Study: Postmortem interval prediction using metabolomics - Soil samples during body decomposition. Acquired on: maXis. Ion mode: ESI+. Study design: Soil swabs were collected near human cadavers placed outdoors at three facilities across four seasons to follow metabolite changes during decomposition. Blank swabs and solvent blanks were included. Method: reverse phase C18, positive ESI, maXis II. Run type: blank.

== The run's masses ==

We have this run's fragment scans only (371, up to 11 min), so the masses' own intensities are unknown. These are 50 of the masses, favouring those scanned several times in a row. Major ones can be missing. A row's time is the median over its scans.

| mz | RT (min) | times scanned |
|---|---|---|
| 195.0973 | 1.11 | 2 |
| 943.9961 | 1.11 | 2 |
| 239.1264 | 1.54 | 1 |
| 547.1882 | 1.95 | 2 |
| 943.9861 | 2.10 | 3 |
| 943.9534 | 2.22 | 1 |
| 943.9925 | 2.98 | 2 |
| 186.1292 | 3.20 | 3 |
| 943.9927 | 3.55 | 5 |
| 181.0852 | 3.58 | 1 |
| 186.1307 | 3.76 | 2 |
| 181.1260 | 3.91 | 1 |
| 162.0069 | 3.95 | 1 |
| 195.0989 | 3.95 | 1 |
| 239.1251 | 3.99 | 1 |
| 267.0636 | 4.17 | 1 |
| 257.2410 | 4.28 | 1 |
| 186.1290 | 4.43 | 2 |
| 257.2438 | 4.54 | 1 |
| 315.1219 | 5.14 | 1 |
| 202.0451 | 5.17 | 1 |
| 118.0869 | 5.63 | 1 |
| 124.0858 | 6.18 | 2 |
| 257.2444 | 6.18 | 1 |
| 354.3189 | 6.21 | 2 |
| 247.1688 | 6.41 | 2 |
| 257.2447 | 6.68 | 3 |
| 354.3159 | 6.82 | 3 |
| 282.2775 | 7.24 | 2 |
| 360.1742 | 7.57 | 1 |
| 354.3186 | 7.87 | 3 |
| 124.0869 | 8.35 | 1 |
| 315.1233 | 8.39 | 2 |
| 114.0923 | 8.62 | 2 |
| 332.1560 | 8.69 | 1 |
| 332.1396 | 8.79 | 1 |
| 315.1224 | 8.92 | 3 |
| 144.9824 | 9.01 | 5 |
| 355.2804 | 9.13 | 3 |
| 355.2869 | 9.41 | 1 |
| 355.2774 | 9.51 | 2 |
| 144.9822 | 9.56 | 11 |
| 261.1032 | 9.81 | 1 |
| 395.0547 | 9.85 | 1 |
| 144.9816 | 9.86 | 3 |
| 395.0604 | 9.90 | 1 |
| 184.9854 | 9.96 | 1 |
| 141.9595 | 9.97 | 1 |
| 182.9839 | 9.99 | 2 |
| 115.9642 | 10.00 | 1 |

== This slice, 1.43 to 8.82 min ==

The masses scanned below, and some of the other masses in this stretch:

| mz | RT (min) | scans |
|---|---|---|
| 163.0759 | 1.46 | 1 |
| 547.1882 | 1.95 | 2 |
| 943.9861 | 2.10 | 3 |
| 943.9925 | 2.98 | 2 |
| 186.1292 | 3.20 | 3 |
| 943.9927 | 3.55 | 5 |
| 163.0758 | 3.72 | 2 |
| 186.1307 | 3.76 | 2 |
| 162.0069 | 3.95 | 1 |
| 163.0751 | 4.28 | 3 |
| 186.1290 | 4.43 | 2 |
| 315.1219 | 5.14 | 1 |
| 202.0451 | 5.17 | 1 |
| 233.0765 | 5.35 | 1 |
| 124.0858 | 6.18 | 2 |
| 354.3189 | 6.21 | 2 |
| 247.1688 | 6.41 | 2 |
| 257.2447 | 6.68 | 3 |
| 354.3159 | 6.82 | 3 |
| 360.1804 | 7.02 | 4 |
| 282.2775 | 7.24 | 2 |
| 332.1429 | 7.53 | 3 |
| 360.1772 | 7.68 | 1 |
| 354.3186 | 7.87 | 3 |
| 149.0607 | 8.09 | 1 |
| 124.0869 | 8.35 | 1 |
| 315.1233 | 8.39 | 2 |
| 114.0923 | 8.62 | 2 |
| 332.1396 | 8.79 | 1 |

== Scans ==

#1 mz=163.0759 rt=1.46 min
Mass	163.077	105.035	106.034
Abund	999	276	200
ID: Composition C10H11O2+; not identified further.
Assigned peaks:
- m/z 163.077 C10H11O2+ (precursor)
- m/z 105.035 C7H5O+ (C3H6O lost)
Ranked candidates:
- 16% Benzoylacetone, CC(=O)CC(=O)c1ccccc1 as [M+H]+
- 16% Allyl benzoate, C=CCOC(=O)c1ccccc1 as [M+H]+
- 4% 3-hydroxypropyl benzoate, O=C(OCCCO)c1ccccc1 as [M+H-H2O]+
- 64% not listed

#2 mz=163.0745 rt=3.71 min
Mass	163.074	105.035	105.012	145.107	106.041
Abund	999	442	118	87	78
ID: Composition C10H11O2+; not identified further. Possibly formed in the source.
Assigned peaks:
- m/z 163.074 C10H11O2+ (precursor)
- m/z 105.035 C7H5O+ (C3H6O lost)

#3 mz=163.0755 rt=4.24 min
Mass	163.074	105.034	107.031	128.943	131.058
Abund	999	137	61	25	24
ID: Composition C10H11O2+; not identified further. Possibly formed in the source.
Assigned peaks:
- m/z 163.074 C10H11O2+ (precursor)
- m/z 105.034 C7H5O+ (C3H6O lost)

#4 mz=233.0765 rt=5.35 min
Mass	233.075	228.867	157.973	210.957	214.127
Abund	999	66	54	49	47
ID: Tentative composition C11H14NaO4+. Another ion of the same compound would help confirm this.

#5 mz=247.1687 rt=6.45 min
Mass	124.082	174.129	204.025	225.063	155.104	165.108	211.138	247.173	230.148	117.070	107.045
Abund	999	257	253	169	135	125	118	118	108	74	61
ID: Tentative composition C12H19N6+. A better scan would help confirm this. Some main peaks are unassigned, so the spectrum may be mixed.

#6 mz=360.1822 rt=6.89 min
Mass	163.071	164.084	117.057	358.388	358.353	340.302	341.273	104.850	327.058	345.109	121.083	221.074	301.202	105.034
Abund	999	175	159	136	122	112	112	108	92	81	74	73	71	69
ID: Composition C20H26NO5+; not identified further. A better scan would help confirm this. Some main peaks are unassigned, so the spectrum may be mixed.

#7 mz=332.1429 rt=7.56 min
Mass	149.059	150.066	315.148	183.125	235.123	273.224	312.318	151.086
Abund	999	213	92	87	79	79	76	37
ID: Formula candidates: C17H22N3O2S+ 0.19.

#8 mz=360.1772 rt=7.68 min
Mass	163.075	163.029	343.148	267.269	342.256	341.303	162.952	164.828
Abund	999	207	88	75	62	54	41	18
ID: Composition C20H26NO5+; not identified further. A better scan would help confirm this.
Assigned peaks:
- m/z 163.075 C10H11O2+ (C10H15NO3 lost)

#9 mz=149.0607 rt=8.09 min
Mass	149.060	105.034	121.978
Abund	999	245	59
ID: Composition C9H9O2+; not identified further. Possibly formed in the source.
Assigned peaks:
- m/z 149.060 C9H9O2+ (precursor)
- m/z 105.034 C7H5O+ (C2H4O lost)

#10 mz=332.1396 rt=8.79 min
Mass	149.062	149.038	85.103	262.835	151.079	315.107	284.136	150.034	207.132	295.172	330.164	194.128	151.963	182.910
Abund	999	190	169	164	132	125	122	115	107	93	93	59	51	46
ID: Precursor loses CH4S to 284.136. Low-mass fragments fit 85.103 C6H13+.

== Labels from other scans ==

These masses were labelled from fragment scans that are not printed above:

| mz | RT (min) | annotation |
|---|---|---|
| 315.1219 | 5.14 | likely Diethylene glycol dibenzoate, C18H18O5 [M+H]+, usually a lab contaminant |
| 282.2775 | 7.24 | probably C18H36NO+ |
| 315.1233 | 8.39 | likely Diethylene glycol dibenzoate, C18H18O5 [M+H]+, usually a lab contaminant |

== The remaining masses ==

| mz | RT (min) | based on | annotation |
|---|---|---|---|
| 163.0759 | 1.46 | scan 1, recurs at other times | C10H11O2+ (perhaps background, or a peak's tail) |
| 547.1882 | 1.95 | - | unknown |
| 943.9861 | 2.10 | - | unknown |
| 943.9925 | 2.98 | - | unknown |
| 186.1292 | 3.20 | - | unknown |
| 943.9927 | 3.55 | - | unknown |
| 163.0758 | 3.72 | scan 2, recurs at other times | C10H11O2+ (perhaps background, or a peak's tail) |
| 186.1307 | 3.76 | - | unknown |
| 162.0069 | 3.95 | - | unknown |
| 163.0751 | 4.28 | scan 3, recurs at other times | C10H11O2+ (perhaps background, or a peak's tail) |
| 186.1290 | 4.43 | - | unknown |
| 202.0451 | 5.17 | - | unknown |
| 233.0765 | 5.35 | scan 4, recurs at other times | tentatively C11H14NaO4+ (perhaps background, or a peak's tail) |
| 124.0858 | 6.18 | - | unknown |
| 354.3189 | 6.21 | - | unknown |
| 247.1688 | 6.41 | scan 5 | tentatively C12H19N6+ (the spectrum may be mixed) |
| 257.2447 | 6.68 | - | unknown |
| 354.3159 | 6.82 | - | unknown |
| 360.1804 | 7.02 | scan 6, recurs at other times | probably C20H26NO5+ (the spectrum may be mixed) (perhaps background, or a peak's tail) |
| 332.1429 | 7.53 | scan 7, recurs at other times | unknown (perhaps background, or a peak's tail) |
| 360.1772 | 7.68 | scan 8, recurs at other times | probably C20H26NO5+ (perhaps background, or a peak's tail) |
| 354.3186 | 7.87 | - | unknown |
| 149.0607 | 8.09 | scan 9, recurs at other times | probably C9H9O2+ (perhaps background, or a peak's tail) |
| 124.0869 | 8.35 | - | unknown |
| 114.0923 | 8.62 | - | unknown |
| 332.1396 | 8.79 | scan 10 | unknown |